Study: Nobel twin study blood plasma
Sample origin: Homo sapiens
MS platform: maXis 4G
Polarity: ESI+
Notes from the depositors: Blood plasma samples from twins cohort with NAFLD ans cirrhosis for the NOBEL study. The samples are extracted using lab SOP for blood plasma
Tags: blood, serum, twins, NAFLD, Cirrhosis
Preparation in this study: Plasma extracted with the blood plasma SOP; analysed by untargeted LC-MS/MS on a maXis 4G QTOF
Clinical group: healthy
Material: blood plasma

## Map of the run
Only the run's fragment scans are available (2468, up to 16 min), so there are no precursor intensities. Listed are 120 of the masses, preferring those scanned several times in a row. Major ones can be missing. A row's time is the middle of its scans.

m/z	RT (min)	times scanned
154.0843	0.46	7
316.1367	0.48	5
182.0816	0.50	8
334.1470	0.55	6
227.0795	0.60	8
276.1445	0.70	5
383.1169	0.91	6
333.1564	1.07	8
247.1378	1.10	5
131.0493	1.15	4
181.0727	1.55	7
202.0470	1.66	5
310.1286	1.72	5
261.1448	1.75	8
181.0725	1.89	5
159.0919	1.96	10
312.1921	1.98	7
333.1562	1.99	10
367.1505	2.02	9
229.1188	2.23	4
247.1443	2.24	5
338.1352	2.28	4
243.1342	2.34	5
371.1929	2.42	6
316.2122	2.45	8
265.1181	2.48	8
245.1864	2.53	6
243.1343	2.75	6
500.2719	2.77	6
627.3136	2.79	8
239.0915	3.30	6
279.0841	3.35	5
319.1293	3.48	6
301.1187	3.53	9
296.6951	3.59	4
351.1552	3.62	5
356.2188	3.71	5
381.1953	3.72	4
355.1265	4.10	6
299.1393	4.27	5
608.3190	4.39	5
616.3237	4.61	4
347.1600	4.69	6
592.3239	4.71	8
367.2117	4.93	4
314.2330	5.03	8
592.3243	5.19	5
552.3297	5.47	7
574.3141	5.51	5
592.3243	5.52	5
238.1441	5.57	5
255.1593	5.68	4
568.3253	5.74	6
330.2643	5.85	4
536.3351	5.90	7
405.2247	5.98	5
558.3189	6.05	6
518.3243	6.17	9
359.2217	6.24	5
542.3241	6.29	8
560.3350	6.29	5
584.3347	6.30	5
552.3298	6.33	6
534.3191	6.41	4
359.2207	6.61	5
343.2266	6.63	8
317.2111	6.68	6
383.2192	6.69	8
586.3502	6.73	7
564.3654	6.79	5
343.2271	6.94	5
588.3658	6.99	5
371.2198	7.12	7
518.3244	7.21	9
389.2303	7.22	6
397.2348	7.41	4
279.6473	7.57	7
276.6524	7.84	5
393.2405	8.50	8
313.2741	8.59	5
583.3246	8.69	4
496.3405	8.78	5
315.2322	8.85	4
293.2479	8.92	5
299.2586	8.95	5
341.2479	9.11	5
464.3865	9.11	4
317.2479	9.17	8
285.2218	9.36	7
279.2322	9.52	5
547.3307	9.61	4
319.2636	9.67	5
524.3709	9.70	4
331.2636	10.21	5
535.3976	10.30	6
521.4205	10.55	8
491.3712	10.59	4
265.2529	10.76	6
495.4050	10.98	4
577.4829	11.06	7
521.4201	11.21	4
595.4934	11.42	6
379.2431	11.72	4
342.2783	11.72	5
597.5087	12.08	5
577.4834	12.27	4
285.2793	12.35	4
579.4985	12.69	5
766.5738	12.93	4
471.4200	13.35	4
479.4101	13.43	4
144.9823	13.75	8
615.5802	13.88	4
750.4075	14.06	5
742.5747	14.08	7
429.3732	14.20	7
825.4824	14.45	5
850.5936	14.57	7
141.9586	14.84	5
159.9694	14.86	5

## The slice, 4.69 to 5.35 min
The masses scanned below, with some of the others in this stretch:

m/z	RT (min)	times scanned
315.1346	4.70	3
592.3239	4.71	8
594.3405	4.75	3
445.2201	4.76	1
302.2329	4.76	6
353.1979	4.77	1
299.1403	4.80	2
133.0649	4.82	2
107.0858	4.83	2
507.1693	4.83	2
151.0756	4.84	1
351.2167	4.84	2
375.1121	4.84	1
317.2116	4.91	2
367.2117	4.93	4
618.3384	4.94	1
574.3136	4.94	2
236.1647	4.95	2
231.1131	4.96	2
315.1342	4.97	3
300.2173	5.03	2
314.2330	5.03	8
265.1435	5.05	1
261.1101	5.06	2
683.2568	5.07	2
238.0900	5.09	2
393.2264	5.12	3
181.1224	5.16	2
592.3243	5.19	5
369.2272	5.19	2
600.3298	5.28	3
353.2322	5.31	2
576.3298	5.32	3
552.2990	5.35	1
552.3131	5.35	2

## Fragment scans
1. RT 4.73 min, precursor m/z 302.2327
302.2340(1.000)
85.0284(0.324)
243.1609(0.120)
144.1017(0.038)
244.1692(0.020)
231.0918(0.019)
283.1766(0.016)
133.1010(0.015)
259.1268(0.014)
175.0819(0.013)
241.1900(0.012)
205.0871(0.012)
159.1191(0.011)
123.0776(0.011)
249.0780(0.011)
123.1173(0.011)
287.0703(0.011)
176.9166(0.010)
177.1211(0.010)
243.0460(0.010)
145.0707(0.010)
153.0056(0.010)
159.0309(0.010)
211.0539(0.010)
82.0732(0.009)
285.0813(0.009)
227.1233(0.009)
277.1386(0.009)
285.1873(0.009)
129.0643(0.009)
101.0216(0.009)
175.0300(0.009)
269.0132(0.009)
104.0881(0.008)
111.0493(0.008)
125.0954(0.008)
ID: C16H32NO4+; most likely C16H31NO4 as [M+H]+. No structure assigned. Likely class: Fatty Acyls.
Assigned peaks: m/z 302.2340 C16H32NO4+ (precursor); m/z 144.1017 C7H14NO2+; m/z 133.1010 C10H13+; m/z 85.0284 C4H5O2+

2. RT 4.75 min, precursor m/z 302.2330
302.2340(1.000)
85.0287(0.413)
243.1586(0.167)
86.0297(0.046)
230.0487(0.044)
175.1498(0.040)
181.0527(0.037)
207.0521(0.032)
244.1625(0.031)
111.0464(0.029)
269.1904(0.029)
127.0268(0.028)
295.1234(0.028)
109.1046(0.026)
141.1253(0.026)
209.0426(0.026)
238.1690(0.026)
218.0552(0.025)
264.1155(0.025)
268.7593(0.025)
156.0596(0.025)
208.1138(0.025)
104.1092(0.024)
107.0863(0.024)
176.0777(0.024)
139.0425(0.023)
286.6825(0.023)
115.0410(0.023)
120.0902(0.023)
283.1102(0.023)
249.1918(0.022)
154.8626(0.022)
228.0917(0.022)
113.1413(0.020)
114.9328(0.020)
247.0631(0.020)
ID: Ion formula C16H32NO4+; adduct and structure open. Likely class: Fatty Acyls.
Assigned peaks: m/z 302.2340 C16H32NO4+ (precursor); m/z 243.1586 C13H23O4+; m/z 107.0863 C8H11+; m/z 85.0287 C4H5O2+

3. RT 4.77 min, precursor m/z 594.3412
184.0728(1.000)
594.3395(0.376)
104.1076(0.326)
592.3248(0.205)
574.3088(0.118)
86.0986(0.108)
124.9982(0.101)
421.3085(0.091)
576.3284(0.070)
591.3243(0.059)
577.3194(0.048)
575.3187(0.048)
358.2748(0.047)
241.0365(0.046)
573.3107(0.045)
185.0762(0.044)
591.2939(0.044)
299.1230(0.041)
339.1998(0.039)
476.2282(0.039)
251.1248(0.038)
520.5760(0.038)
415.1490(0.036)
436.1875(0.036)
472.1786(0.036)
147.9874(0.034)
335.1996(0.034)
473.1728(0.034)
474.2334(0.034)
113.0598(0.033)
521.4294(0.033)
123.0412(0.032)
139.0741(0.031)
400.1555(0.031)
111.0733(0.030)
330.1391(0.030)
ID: Ion formula C28H53NO10P+; adduct and structure open.
Assigned peaks: m/z 594.3395 C28H53NO10P+ (precursor); m/z 576.3284 C28H51NO9P+; m/z 421.3085 C22H46O5P+; m/z 184.0728 C5H15NO4P+; m/z 104.1076 C5H14NO+

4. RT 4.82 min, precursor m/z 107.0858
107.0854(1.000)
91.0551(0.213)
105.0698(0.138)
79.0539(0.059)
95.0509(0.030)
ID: Ion formula C8H11+; adduct and structure open. May be an in-source fragment.
Assigned peaks: m/z 107.0854 C8H11+ (precursor); m/z 91.0551 C7H7+; m/z 79.0539 C6H7+

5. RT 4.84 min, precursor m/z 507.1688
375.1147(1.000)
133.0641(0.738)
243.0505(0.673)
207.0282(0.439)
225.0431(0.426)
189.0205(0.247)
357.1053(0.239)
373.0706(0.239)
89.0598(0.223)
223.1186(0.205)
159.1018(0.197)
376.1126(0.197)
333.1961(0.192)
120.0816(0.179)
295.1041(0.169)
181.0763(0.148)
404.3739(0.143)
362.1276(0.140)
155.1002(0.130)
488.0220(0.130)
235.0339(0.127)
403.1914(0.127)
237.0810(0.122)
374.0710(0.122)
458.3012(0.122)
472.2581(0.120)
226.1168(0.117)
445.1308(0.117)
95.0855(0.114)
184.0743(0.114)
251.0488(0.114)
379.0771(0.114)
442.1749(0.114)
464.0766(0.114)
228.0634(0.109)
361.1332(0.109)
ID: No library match. No confident formula. Low-mass fragments fit 159.1018 C8H15O3+, 95.0855 C7H11+, 89.0598 C4H9O2+. Commonly read as 89.0598 (polyethylene glycol unit), though other structures fit.

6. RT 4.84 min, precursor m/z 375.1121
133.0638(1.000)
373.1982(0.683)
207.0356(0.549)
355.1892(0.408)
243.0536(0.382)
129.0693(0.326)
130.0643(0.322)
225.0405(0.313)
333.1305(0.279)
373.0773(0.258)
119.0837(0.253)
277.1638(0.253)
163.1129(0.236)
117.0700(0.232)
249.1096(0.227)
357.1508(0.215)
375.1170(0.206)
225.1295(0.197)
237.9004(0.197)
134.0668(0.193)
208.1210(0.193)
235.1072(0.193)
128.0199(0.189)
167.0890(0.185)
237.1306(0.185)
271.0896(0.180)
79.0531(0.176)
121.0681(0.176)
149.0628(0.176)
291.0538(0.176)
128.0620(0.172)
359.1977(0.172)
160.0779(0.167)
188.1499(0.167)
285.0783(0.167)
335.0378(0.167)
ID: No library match. No confident formula. Low-mass fragments fit 117.0700 C9H9+.

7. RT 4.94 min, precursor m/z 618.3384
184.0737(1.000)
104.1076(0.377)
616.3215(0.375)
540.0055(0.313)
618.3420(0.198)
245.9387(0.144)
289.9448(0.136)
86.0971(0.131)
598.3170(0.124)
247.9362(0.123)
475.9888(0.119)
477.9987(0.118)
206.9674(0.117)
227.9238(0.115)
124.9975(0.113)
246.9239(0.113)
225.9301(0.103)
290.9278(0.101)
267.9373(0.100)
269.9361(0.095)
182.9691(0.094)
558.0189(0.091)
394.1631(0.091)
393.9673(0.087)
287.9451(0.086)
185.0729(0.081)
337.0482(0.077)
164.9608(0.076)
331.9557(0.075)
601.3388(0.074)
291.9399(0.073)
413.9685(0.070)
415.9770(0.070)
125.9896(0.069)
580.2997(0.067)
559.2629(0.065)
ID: Tentative composition C28H54NNaO10P+.

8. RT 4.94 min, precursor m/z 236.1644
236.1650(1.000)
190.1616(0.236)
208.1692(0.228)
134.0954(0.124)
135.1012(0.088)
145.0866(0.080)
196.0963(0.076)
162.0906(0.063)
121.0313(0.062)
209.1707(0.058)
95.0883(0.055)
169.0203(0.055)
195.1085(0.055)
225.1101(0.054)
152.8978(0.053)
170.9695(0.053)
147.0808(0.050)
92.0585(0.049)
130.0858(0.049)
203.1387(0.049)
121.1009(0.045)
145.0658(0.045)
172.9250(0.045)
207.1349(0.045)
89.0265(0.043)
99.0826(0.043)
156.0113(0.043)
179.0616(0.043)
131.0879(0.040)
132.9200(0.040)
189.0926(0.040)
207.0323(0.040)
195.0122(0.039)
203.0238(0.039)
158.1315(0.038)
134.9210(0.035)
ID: Tentative composition C14H22NO2+.

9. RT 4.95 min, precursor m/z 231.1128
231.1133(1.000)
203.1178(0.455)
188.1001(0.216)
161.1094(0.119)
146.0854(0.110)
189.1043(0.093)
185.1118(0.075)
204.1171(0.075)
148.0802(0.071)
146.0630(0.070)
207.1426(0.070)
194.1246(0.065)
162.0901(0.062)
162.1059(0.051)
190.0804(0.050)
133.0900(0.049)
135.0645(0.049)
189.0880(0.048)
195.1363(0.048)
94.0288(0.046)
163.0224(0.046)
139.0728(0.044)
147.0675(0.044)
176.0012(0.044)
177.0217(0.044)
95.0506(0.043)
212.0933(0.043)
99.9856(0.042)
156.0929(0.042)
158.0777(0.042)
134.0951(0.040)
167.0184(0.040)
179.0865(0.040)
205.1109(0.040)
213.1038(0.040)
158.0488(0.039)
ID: Ion formula C13H15N2O2+; adduct and structure open.

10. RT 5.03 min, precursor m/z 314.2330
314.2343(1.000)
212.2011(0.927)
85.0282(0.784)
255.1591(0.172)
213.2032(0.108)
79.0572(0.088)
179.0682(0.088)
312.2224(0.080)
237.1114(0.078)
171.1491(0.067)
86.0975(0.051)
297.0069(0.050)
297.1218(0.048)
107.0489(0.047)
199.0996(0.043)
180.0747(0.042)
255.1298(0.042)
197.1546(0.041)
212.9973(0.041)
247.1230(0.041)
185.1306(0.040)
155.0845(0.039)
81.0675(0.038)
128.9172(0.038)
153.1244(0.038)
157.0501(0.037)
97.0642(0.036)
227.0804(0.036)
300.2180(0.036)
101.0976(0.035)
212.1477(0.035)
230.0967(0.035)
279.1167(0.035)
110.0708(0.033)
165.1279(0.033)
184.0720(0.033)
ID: Ion formula C17H32NO4+; adduct and structure open. Likely class: Fatty Acyls.
Assigned peaks: m/z 314.2343 C17H32NO4+ (precursor); m/z 255.1591 C14H23O4+; m/z 212.2011 C13H26NO+; m/z 197.1546 C12H21O2+; m/z 107.0489 C7H7O+; m/z 86.0975 C5H12N+; m/z 85.0282 C4H5O2+

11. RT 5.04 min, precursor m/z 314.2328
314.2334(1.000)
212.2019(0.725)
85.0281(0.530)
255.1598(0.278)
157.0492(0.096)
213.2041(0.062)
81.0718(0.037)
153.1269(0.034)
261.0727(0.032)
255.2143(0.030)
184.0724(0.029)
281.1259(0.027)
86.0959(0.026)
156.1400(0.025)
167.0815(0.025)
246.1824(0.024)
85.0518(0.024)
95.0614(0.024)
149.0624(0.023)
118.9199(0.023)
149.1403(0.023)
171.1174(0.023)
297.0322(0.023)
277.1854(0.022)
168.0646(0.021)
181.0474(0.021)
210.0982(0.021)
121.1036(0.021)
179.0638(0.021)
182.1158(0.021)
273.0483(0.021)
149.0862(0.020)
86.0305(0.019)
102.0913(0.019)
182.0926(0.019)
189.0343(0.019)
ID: Ion formula C17H32NO4+; adduct and structure open. Likely class: Fatty Acyls.
Assigned peaks: m/z 314.2334 C17H32NO4+ (precursor); m/z 255.1598 C14H23O4+; m/z 212.2019 C13H26NO+; m/z 157.0492 C7H9O4+; m/z 153.1269 C10H17O+; m/z 85.0281 C4H5O2+

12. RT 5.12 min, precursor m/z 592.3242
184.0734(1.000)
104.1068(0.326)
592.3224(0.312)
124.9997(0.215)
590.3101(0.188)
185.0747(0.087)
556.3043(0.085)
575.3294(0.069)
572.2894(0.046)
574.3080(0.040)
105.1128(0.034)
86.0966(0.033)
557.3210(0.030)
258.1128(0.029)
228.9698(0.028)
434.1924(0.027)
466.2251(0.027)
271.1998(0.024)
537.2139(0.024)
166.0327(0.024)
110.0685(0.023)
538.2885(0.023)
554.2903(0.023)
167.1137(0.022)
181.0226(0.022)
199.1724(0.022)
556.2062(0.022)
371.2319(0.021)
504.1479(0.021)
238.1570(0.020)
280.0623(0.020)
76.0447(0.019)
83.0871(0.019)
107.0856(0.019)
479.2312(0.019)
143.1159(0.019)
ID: C28H51NO10P+; most likely C28H50NO10P as [M+H]+. No structure assigned. Likely class: Fatty Acyls.
Assigned peaks: m/z 592.3224 C28H51NO10P+ (precursor); m/z 556.3043 C28H47NO8P+; m/z 184.0734 C5H15NO4P+; m/z 124.9997 C2H6O4P+; m/z 104.1068 C5H14NO+
Structure candidates for C28H50NO10P [M+H]+, most likely first: 2-(prostaglandin E2)-glycero-3-phosphocholine, CCCCCC(O)C=CC1C(O)CC(=O)C1CC=CCCCC(=O)OC(CO)COP(=O)([O-])OCC[N+](C)(C)C, p=0.25; 2-(prostaglandin H2)-glycero-3-phosphocholine, CCCCCC(O)C=CC1C2CC(OO2)C1CC=CCCCC(=O)OC(CO)COP(=O)([O-])OCC[N+](C)(C)C, p=0.20; none of these, p=0.55

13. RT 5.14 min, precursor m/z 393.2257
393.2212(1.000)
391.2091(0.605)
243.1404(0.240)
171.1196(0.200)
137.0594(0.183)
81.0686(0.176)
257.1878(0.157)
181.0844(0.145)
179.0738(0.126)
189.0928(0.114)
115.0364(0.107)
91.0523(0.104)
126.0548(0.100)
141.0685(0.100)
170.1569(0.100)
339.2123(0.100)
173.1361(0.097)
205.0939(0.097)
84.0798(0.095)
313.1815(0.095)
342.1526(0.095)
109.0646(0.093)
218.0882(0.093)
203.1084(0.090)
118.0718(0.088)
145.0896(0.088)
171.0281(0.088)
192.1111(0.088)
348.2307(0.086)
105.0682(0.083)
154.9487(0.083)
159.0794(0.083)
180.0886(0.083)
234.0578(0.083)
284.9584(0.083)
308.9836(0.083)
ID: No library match. No confident formula. Low-mass fragments fit 126.0548 C6H8NO2+, 109.0646 C7H9O+.

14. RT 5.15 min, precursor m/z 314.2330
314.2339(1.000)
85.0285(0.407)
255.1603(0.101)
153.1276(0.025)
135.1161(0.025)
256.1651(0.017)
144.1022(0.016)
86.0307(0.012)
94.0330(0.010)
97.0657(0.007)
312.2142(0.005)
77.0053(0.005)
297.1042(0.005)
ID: [M+H]+ of CAR 10:1, C17H31NO4 (rule-based lipid annotation). Double-bond position and branching are not determined.
Assigned peaks: m/z 314.2339 C17H32NO4+ (precursor); m/z 153.1276 C10H17O+; m/z 144.1022 C7H14NO2+; m/z 135.1161 C10H15+; m/z 85.0285 C4H5O2+

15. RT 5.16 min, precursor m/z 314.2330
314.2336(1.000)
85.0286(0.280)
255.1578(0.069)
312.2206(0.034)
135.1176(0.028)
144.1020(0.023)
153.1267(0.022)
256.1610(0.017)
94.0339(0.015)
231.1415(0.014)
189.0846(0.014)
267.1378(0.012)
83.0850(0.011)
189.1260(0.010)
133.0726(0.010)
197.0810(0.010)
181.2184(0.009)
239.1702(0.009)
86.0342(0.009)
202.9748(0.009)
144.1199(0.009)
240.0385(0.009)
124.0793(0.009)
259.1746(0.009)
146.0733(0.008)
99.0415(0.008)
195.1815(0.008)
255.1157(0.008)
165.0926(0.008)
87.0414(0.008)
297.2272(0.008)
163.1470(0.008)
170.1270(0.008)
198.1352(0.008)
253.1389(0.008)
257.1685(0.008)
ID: Lipid: CAR 10:1 (C17H31NO4, [M+H]+).
Assigned peaks: m/z 314.2336 C17H32NO4+ (precursor); m/z 153.1267 C10H17O+; m/z 144.1020 C7H14NO2+; m/z 135.1176 C10H15+; m/z 85.0286 C4H5O2+

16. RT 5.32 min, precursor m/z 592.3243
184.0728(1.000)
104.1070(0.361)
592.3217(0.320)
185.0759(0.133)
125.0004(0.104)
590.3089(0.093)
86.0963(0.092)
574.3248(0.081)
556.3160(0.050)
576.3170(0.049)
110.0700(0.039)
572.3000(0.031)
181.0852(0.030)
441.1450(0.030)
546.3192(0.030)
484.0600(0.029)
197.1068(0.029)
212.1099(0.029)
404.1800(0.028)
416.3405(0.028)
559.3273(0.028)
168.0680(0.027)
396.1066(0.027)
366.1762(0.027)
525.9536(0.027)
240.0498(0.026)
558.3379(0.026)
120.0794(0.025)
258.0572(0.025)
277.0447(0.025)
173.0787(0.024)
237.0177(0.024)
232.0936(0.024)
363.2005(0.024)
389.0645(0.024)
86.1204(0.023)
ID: C28H51NO10P+; most likely C28H50NO10P as [M+H]+. No structure assigned. Likely class: Fatty Acyls.
Assigned peaks: m/z 592.3217 C28H51NO10P+ (precursor); m/z 184.0728 C5H15NO4P+; m/z 125.0004 C2H6O4P+; m/z 104.1070 C5H14NO+; m/z 86.0963 C5H12N+
Structure candidates for C28H50NO10P [M+H]+, most likely first: 2-(prostaglandin E2)-glycero-3-phosphocholine, CCCCCC(O)C=CC1C(O)CC(=O)C1CC=CCCCC(=O)OC(CO)COP(=O)([O-])OCC[N+](C)(C)C, p=0.25; 2-(prostaglandin H2)-glycero-3-phosphocholine, CCCCCC(O)C=CC1C2CC(OO2)C1CC=CCCCC(=O)OC(CO)COP(=O)([O-])OCC[N+](C)(C)C, p=0.20; none of these, p=0.55

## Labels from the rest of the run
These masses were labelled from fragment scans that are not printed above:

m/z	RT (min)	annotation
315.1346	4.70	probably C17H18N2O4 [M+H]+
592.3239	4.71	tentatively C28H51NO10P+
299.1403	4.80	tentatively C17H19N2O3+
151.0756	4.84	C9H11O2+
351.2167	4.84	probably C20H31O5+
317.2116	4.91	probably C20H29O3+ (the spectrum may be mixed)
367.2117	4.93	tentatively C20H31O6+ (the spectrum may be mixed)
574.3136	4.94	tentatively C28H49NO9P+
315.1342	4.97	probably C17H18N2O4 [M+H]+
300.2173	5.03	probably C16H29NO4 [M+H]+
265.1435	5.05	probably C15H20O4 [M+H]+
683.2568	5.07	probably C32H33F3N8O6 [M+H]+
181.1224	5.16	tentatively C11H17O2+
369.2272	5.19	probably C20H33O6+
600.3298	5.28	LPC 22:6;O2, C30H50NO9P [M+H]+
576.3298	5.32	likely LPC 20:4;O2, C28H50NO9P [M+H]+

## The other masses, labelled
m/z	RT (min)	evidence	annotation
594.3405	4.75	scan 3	C28H53NO10P+
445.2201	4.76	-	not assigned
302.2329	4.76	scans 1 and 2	probably C16H31NO4 [M+H]+
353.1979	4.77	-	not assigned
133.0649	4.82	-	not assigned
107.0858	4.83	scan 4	probably C8H11+
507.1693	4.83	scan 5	not assigned
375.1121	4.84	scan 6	not assigned
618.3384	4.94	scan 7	tentatively C28H54NNaO10P+
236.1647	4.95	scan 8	tentatively C14H22NO2+
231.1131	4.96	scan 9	probably C13H15N2O2+
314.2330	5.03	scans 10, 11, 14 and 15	CAR 10:1, C17H31NO4 [M+H]+
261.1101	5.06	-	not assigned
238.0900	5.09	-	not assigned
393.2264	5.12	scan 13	not assigned
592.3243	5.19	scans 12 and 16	probably C28H50NO10P [M+H]+
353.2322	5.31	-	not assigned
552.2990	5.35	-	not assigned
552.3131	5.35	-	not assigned